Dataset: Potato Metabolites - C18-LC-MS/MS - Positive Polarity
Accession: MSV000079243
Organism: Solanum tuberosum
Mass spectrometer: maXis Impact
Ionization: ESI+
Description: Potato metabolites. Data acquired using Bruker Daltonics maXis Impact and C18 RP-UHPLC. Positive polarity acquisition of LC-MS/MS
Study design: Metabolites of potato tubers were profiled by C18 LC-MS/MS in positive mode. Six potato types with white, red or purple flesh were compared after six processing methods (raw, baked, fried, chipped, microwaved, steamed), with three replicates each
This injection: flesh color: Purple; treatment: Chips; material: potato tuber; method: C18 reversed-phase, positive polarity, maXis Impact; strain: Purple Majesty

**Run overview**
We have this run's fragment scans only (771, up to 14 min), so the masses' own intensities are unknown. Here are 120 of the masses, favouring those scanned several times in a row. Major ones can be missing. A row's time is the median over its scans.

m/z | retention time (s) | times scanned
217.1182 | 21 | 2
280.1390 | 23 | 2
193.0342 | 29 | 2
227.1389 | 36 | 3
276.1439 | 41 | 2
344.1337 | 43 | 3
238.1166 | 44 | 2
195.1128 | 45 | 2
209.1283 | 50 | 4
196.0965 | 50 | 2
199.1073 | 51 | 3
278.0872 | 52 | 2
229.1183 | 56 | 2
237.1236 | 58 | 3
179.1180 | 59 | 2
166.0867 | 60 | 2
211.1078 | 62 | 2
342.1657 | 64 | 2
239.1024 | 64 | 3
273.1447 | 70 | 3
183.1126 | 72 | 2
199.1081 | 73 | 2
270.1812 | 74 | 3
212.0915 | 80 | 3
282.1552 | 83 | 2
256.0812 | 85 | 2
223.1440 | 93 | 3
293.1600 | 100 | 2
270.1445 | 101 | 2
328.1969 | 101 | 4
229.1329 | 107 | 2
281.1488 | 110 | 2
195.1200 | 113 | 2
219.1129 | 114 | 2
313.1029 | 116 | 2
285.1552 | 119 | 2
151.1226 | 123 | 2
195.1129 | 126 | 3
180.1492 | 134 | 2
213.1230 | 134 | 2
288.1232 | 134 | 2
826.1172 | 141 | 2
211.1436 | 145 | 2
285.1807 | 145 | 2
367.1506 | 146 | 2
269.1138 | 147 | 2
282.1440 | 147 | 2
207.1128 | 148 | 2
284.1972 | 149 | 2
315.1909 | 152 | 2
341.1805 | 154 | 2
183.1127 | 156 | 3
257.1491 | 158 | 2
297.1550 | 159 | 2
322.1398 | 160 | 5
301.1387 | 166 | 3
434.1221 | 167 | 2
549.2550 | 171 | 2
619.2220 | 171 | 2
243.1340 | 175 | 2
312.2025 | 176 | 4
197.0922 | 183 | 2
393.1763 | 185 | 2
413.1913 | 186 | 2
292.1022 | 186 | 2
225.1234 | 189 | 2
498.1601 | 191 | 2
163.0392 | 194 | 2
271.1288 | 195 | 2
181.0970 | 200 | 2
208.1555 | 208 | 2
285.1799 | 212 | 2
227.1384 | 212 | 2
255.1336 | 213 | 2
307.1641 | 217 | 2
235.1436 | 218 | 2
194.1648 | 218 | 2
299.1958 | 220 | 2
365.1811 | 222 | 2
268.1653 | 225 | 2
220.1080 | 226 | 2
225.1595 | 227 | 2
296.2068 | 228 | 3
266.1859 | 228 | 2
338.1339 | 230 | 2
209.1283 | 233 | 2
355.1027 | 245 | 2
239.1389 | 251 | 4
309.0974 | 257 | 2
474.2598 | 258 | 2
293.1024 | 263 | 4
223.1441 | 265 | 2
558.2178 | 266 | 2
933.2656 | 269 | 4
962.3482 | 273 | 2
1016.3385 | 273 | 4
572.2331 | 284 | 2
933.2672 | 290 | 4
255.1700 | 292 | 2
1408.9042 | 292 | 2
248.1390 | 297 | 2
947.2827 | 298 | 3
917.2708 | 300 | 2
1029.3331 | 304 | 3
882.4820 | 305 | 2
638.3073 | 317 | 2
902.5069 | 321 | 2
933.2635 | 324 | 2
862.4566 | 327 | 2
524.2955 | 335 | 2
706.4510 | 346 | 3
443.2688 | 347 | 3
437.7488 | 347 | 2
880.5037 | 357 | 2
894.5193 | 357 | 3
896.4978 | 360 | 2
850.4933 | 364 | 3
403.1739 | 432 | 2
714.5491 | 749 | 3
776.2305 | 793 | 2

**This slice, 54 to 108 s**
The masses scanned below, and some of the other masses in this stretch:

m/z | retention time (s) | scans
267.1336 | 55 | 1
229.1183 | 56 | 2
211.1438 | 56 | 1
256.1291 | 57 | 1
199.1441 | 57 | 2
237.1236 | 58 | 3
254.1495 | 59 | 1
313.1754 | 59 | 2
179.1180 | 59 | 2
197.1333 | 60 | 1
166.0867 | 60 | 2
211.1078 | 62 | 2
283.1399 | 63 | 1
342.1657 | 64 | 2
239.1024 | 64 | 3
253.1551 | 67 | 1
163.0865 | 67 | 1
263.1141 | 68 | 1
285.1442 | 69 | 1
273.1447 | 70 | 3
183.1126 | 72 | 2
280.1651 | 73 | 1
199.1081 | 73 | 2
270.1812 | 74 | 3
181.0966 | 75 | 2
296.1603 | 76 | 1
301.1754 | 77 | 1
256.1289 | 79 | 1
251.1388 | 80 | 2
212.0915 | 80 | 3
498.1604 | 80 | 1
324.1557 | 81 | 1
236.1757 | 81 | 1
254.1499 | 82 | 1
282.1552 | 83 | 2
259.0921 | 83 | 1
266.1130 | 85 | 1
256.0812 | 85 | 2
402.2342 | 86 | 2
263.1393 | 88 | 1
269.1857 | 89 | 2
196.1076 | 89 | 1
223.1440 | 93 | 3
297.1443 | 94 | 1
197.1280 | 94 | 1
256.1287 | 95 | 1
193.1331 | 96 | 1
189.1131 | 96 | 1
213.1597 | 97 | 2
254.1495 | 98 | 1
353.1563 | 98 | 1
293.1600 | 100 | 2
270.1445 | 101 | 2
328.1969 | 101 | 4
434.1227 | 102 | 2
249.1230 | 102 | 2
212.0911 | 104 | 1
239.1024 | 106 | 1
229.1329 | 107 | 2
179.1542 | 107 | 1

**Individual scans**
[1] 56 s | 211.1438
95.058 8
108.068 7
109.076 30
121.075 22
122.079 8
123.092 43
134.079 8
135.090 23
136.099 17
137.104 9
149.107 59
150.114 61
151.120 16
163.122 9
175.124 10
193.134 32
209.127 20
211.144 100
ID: The ion is C11H19N2O2+.
Assigned peaks:
- 108.068 = C6H8N2+•
- 109.076 = C6H9N2+
- 121.075 = C7H9N2+ (C4H10O2 lost)
- 123.092 = C7H11N2+ (C4H8O2 lost)
- 136.099 = C8H12N2+•
- 149.107 = C9H13N2+ (C2H6O2 lost)
- 150.114 = C9H14N2+•
- 163.122 = C10H15N2+ (CH4O2 lost)
- 175.124 = C11H15N2+ (2 H2O lost)
- 193.134 = C11H17N2O+ (H2O lost)
- 211.144 = C11H19N2O2+ (precursor)

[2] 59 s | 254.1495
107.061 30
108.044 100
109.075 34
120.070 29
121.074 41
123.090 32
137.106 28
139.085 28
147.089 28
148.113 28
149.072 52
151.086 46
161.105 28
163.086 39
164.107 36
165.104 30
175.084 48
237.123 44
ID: The ion is C12H20N3O3+. This ion alone may not settle the call.
Assigned peaks:
- 107.061 = C6H7N2+
- 108.044 = C6H6NO+
- 109.075 = C6H9N2+
- 149.072 = C8H9N2O+
- 151.086 = C8H11N2O+
- 163.086 = C9H11N2O+ (C3H9NO2 lost)
- 164.107 = C10H14NO+ (C2H6N2O2 lost)
- 237.123 = C12H17N2O3+ (NH3 lost)

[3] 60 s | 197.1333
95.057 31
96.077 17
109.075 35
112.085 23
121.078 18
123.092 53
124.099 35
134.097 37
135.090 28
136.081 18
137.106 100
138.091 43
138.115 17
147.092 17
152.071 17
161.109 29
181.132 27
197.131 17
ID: No confident formula. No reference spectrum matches.

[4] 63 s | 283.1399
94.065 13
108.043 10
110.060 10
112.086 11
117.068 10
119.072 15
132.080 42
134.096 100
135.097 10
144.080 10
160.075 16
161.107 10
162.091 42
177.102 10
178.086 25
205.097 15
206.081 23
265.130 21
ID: C12H19N4O4+; most likely C12H18N4O4 as [M+H]+. No structure assigned. Class: Carboxylic acids and derivatives.
Assigned peaks:
- 94.065 = C6H8N+
- 110.060 = C6H8NO+
- 112.086 = C5H10N3+
- 119.072 = C8H9N+•
- 132.080 = C9H10N+
- 134.096 = C9H12N+
- 144.080 = C10H10N+
- 160.075 = C10H10NO+
- 161.107 = C10H13N2+
- 162.091 = C10H12NO+
- 177.102 = C10H13N2O+
- 178.086 = C10H12NO2+
- 205.097 = C11H13N2O2+ (CH6N2O2 lost)
- 206.081 = C11H12NO3+ (CH7N3O lost)
- 265.130 = C12H17N4O3+ (H2O lost)

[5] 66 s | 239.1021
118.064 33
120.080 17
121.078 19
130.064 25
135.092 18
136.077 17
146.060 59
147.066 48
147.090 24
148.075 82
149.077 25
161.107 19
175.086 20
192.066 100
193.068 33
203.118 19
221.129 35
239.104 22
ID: C11H15N2O4+; most likely C11H14N2O4 as [M+H]+. No structure assigned.
Assigned peaks:
- 118.064 = C8H8N+
- 120.080 = C8H10N+
- 135.092 = C8H11N2+
- 136.077 = C8H10NO+
- 146.060 = C9H8NO+ (C2H7NO3 lost)
- 147.066 = C6H11O4+ (C5H4N2 lost)
- 148.075 = C9H10NO+ (C2H5NO3 lost)
- 161.107 = C10H13N2+ (CH2O4 lost)
- 175.086 = C10H11N2O+ (CH2O2 + H2O lost)
- 192.066 = C10H10NO3+ (CH5NO lost)
- 239.104 = C11H15N2O4+ (precursor)

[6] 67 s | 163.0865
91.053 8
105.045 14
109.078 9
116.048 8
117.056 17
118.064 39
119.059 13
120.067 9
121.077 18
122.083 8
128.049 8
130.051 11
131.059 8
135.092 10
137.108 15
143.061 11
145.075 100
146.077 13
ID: The ion is C9H11N2O+.
Assigned peaks:
- 91.053 = C7H7+ (C2H4N2O lost)
- 105.045 = C6H5N2+ (C3H6O lost)
- 116.048 = C8H6N+ (CH5NO lost)
- 117.056 = C8H7N+•
- 118.064 = C8H8N+ (CH3NO lost)
- 121.077 = C7H9N2+ (C2H2O lost)
- 128.049 = C9H6N+ (H2O + NH3 lost)
- 130.051 = C8H6N2+•
- 135.092 = C8H11N2+ (CO lost)
- 145.075 = C9H9N2+ (H2O lost)

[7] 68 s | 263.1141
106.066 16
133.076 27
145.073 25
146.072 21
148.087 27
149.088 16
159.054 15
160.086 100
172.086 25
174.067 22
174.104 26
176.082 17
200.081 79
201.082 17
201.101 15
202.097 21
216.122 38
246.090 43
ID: Ion formula probably C12H15N4O3+.
Assigned peaks:
- 106.066 = C7H8N+
- 133.076 = C8H9N2+
- 148.087 = C8H10N3+
- 159.054 = C9H7N2O+
- 160.086 = C9H10N3+
- 172.086 = C10H10N3+ (C2H5NO3 lost)
- 174.104 = C10H12N3+ (C2H3NO3 lost)
- 176.082 = C9H10N3O+ (C3H5NO2 lost)
- 200.081 = C11H10N3O+ (CH5NO2 lost)
- 202.097 = C11H12N3O+ (CH3NO2 lost)

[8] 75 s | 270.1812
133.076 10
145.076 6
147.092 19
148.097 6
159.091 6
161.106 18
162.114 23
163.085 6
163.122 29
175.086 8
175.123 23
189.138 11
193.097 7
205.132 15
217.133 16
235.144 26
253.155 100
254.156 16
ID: Ion formula probably C13H24N3O3+.
Assigned peaks:
- 133.076 = C8H9N2+
- 145.076 = C9H9N2+
- 147.092 = C9H11N2+
- 159.091 = C10H11N2+
- 161.106 = C10H13N2+
- 162.114 = C10H14N2+•
- 163.122 = C10H15N2+
- 175.086 = C10H11N2O+
- 175.123 = C11H15N2+
- 189.138 = C12H17N2+
- 193.097 = C10H13N2O2+
- 205.132 = C12H17N2O+
- 217.133 = C13H17N2O+ (2 H2O + NH3 lost)
- 235.144 = C13H19N2O2+ (H2O + NH3 lost)
- 253.155 = C13H21N2O3+ (NH3 lost)

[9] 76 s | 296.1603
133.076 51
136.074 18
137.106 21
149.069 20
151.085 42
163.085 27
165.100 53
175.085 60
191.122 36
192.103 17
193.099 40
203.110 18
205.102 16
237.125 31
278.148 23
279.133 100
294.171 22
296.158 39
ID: C14H22N3O4+; most likely C14H21N3O4 as [M+H]+. No structure assigned.
Assigned peaks:
- 133.076 = C8H9N2+
- 175.085 = C10H11N2O+
- 192.103 = C11H14NO2+
- 237.125 = C12H17N2O3+ (C2H5NO lost)
- 278.148 = C14H20N3O3+ (H2O lost)
- 279.133 = C14H19N2O4+ (NH3 lost)
- 296.158 = C14H22N3O4+ (precursor)

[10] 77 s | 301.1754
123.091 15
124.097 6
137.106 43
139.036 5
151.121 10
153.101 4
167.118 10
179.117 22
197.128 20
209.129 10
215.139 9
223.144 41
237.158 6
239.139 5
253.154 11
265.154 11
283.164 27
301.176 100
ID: Best formula C14H24N2O5 as [M+H]+; not identified further.
Assigned peaks:
- 123.091 = C7H11N2+
- 137.106 = C8H13N2+
- 167.118 = C9H15N2O+
- 179.117 = C10H15N2O+
- 197.128 = C10H17N2O2+
- 209.129 = C11H17N2O2+ (C3H8O3 lost)
- 215.139 = C10H19N2O3+ (C4H6O2 lost)
- 223.144 = C12H19N2O2+ (C2H6O3 lost)
- 239.139 = C12H19N2O3+ (C2H6O2 lost)
- 253.154 = C13H21N2O3+ (CH4O2 lost)
- 265.154 = C14H21N2O3+ (2 H2O lost)
- 283.164 = C14H23N2O4+ (H2O lost)
- 301.176 = C14H25N2O5+ (precursor)

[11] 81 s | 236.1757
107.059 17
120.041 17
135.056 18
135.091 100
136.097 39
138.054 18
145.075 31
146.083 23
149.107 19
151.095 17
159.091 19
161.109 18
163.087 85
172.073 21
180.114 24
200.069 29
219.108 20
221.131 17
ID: C13H22N3O+; most likely C13H21N3O as [M+H]+. No structure assigned.

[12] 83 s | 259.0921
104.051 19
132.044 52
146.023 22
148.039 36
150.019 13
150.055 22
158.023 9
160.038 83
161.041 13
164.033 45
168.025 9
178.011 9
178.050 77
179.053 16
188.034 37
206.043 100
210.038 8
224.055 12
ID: The ion is C10H15N2O6+.
Assigned peaks:
- 104.051 = C7H6N+
- 132.044 = C8H6NO+
- 148.039 = C8H6NO2+
- 150.019 = C7H4NO3+
- 150.055 = C8H8NO2+
- 164.033 = C8H6NO3+
- 178.050 = C9H8NO3+
- 188.034 = C10H6NO3+
- 206.043 = C10H8NO4+ (2 H2O + NH3 lost)
- 210.038 = C9H8NO5+
- 224.055 = C10H10NO5+ (H2O + NH3 lost)

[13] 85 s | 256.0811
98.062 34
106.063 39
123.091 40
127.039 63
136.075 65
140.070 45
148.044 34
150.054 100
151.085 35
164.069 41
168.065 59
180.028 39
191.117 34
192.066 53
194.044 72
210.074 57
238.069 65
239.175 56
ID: C11H14NO6+; most likely C11H13NO6 as [M+H]+. No structure assigned.
Assigned peaks:
- 127.039 = C6H7O3+
- 136.075 = C8H10NO+
- 140.070 = C7H10NO2+
- 150.054 = C8H8NO2+
- 164.069 = C9H10NO2+ (C2H4O4 lost)
- 168.065 = C8H10NO3+ (C3H4O3 lost)
- 180.028 = C8H6NO4+ (C3H8O2 lost)
- 192.066 = C10H10NO3+ (CH2O2 + H2O lost)
- 194.044 = C9H8NO4+ (C2H6O2 lost)
- 238.069 = C11H12NO5+ (H2O lost)

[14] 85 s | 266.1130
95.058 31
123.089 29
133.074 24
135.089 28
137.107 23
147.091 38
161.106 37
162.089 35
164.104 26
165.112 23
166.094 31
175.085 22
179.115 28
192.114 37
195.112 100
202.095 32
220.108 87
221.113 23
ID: Precursor loses CH2O2 to 220.108. Ranked ion formulas (unconfirmed): C12H16N3O4+, score 0.85. If right, neutral C12H15N3O4, [M+H]+. Under C12H16N3O4+: peaks explained: 220.108 C11H14N3O2+, 195.112 C10H15N2O2+, 192.114 C10H14N3O+, 175.085 C10H11N2O+, 161.106 C10H13N2+, 147.091 C9H11N2+, 137.107 C8H13N2+. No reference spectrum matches.

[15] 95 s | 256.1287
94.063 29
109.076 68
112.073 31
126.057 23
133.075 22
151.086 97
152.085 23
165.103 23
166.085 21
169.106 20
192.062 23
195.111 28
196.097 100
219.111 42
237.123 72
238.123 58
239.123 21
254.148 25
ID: Ion formula probably C11H18N3O4+.

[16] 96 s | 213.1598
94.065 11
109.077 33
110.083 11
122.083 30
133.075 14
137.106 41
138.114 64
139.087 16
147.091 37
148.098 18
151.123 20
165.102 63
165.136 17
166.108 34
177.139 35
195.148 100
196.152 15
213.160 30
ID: The ion is C11H21N2O2+. Class: Azoles.
Assigned peaks:
- 94.065 = C6H8N+
- 109.077 = C6H9N2+
- 122.083 = C7H10N2+•
- 133.075 = C8H9N2+
- 137.106 = C8H13N2+ (C3H8O2 lost)
- 139.087 = C7H11N2O+ (C4H10O lost)
- 147.091 = C9H11N2+
- 151.123 = C9H15N2+ (C2H6O2 lost)
- 165.102 = C9H13N2O+
- 177.139 = C11H17N2+ (2 H2O lost)
- 195.148 = C11H19N2O+ (H2O lost)
- 213.160 = C11H21N2O2+ (precursor)

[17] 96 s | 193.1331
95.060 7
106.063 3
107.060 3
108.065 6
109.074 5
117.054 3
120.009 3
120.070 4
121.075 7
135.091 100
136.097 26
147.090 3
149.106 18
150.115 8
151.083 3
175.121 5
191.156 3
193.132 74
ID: C11H17N2O+; most likely C11H16N2O as [M+H]+. No structure assigned. A better scan would help confirm this.
Assigned peaks:
- 95.060 = C5H7N2+ (C6H10O lost)
- 135.091 = C8H11N2+ (C3H6O lost)
- 193.132 = C11H17N2O+ (precursor)

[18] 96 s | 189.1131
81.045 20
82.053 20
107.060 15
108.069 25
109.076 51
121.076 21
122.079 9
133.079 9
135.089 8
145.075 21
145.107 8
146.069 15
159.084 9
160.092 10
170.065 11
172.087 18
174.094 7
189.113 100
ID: Ion formula probably C10H13N4+.
Assigned peaks:
- 81.045 = C4H5N2+
- 107.060 = C6H7N2+ (C4H6N2 lost)
- 108.069 = C6H8N2+•
- 109.076 = C6H9N2+ (C4H4N2 lost)
- 121.076 = C7H9N2+ (C3H4N2 lost)
- 145.075 = C9H9N2+ (CH4N2 lost)
- 172.087 = C10H10N3+ (NH3 lost)
- 189.113 = C10H13N4+ (precursor)

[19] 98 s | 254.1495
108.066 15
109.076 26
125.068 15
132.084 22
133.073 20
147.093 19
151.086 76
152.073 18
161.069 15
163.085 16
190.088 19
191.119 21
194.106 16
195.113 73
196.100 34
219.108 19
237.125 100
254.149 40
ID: Ion formula probably C12H20N3O3+.
Assigned peaks:
- 108.066 = C3H10NO3+
- 109.076 = C6H9N2+
- 151.086 = C8H11N2O+
- 163.085 = C9H11N2O+ (C3H9NO2 lost)
- 191.119 = C11H15N2O+ (CH5NO2 lost)
- 194.106 = C10H14N2O2+•
- 195.113 = C10H15N2O2+ (C2H5NO lost)
- 237.125 = C12H17N2O3+ (NH3 lost)
- 254.149 = C12H20N3O3+ (precursor)

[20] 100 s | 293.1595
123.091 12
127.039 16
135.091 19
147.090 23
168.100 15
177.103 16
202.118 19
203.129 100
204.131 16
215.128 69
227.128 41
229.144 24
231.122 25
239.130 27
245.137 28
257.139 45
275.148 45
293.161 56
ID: C14H21N4O3+; most likely C14H20N4O3 as [M+H]+. No structure assigned.
Assigned peaks:
- 123.091 = C7H11N2+
- 127.039 = C6H7O3+
- 135.091 = C8H11N2+
- 147.090 = C9H11N2+
- 168.100 = C7H12N4O+•
- 177.103 = C10H13N2O+
- 202.118 = C8H16N3O3+ (C6H5N lost)
- 203.129 = C11H15N4+ (C3H6O3 lost)
- 215.128 = C12H15N4+ (C2H6O3 lost)
- 227.128 = C13H15N4+
- 229.144 = C13H17N4+ (CH2O2 + H2O lost)
- 231.122 = C12H15N4O+ (C2H6O2 lost)
- 239.130 = C14H15N4+ (3 H2O lost)
- 257.139 = C14H17N4O+ (2 H2O lost)
- 293.161 = C14H21N4O3+ (precursor)

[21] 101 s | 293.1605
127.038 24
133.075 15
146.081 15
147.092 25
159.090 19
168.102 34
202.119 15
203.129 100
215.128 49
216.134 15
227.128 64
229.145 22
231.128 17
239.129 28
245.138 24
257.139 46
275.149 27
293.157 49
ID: C14H21N4O3+; most likely C14H20N4O3 as [M+H]+. No structure assigned.
Assigned peaks:
- 127.038 = C6H7O3+
- 133.075 = C8H9N2+
- 146.081 = C6H12NO3+
- 147.092 = C9H11N2+
- 159.090 = C10H11N2+
- 168.102 = C9H14NO2+
- 202.119 = C8H16N3O3+ (C6H5N lost)
- 203.129 = C11H15N4+ (C3H6O3 lost)
- 215.128 = C12H15N4+ (C2H6O3 lost)
- 227.128 = C13H15N4+
- 229.145 = C13H17N4+ (CH2O2 + H2O lost)
- 239.129 = C14H15N4+ (3 H2O lost)
- 245.138 = C13H17N4O+ (CH4O2 lost)
- 257.139 = C14H17N4O+ (2 H2O lost)
- 275.149 = C14H19N4O2+ (H2O lost)

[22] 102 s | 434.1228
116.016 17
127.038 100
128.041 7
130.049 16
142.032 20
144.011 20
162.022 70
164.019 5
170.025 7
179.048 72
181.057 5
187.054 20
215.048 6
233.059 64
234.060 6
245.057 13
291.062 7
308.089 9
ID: C16H24N3O9S+; most likely C16H23N3O9S as [M+H]+. No structure assigned. Class: Carboxylic acids and derivatives.
Assigned peaks:
- 116.016 = C4H6NOS+
- 127.038 = C6H7O3+
- 130.049 = C5H8NO3+
- 142.032 = C6H8NOS+
- 144.011 = C5H6NO2S+
- 162.022 = C5H8NO3S+
- 164.019 = C4H6NO6+
- 291.062 = C13H11N2O6+

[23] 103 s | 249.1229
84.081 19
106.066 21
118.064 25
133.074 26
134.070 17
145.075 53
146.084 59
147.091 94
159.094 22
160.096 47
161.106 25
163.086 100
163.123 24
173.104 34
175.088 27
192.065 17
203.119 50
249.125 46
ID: C13H17N2O3+; most likely C13H16N2O3 as [M+H]+. No structure assigned.
Assigned peaks:
- 84.081 = C5H10N+
- 106.066 = C7H8N+
- 118.064 = C8H8N+
- 145.075 = C9H9N2+
- 146.084 = C9H10N2+•
- 147.091 = C9H11N2+
- 160.096 = C7H14NO3+ (C6H3N lost)
- 163.086 = C9H11N2O+ (C4H6O2 lost)
- 163.123 = C10H15N2+ (C3H2O3 lost)
- 192.065 = C10H10NO3+ (C3H7N lost)
- 203.119 = C12H15N2O+ (CH2O2 lost)
- 249.125 = C13H17N2O3+ (precursor)

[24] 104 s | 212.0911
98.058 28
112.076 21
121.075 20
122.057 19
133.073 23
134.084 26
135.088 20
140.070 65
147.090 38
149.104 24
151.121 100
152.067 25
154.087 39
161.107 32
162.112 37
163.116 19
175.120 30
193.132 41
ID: Ion formula probably C10H14NO4+. Some main peaks are unassigned, so the spectrum may be mixed.

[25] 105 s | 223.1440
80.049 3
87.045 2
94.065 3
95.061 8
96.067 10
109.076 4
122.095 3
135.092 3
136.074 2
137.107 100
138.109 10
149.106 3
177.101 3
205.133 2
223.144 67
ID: The ion is C12H19N2O2+.
Assigned peaks:
- 95.061 = C5H7N2+
- 109.076 = C6H9N2+
- 137.107 = C8H13N2+ (C4H6O2 lost)
- 223.144 = C12H19N2O2+ (precursor)

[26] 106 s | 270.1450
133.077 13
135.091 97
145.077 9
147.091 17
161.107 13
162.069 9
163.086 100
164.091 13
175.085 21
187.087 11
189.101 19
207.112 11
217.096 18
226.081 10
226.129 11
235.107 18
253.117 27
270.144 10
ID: C12H20N3O4+; most likely C12H19N3O4 as [M+H]+. No structure assigned.
Assigned peaks:
- 133.077 = C8H9N2+
- 135.091 = C8H11N2+
- 147.091 = C9H11N2+
- 161.107 = C10H13N2+
- 163.086 = C9H11N2O+
- 187.087 = C11H11N2O+
- 189.101 = C11H13N2O+
- 207.112 = C11H15N2O2+ (CH5NO2 lost)
- 217.096 = C12H13N2O2+ (2 H2O + NH3 lost)
- 226.081 = C9H12N3O4+ (C3H8 lost)
- 235.107 = C12H15N2O3+ (H2O + NH3 lost)
- 253.117 = C12H17N2O4+ (NH3 lost)
- 270.144 = C12H20N3O4+ (precursor)

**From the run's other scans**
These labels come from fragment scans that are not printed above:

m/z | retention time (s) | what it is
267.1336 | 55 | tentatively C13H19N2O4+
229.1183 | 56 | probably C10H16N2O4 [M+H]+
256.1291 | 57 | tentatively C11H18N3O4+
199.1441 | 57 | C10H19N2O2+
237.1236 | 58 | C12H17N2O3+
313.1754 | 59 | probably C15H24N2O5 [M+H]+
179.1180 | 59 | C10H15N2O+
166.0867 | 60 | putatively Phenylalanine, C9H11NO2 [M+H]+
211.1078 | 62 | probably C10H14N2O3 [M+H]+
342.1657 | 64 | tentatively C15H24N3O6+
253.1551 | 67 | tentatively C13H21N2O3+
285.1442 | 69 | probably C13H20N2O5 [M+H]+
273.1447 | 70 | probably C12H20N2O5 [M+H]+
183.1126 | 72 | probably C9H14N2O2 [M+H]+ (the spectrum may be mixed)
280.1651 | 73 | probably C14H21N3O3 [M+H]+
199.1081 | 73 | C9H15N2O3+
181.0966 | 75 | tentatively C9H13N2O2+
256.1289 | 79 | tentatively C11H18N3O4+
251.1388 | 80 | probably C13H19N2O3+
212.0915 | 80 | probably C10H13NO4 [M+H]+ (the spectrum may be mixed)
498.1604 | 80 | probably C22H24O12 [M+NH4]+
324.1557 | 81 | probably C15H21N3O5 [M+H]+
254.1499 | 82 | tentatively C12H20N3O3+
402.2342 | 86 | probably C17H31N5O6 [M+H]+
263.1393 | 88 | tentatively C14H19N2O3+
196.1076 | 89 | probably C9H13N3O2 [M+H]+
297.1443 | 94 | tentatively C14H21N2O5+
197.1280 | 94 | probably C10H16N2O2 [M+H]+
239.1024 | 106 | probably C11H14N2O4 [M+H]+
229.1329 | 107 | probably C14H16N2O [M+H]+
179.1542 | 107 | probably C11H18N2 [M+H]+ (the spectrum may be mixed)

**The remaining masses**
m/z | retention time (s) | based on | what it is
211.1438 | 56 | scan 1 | C11H19N2O2+
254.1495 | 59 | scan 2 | probably C12H20N3O3+
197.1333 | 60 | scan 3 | unknown
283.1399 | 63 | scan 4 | probably C12H18N4O4 [M+H]+
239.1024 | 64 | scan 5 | probably C11H14N2O4 [M+H]+
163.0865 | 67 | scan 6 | C9H11N2O+
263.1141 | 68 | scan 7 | tentatively C12H15N4O3+
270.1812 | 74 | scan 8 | tentatively C13H24N3O3+
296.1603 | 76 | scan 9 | probably C14H21N3O4 [M+H]+
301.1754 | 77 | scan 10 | probably C14H24N2O5 [M+H]+
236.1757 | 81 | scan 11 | probably C13H21N3O [M+H]+
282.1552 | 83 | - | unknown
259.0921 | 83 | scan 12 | C10H15N2O6+
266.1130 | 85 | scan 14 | unknown
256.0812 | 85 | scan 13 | probably C11H13NO6 [M+H]+
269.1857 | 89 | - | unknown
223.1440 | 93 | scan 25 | C12H19N2O2+
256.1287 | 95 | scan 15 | tentatively C11H18N3O4+
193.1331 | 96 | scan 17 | probably C11H16N2O [M+H]+
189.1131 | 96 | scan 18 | tentatively C10H13N4+
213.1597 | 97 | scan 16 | C11H21N2O2+
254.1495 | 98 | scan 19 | tentatively C12H20N3O3+
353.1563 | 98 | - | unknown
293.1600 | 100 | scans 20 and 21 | probably C14H20N4O3 [M+H]+
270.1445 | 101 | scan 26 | probably C12H19N3O4 [M+H]+
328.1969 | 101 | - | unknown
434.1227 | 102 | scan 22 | probably C16H23N3O9S [M+H]+
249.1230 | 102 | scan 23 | probably C13H16N2O3 [M+H]+
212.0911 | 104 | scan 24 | tentatively C10H14NO4+ (the spectrum may be mixed)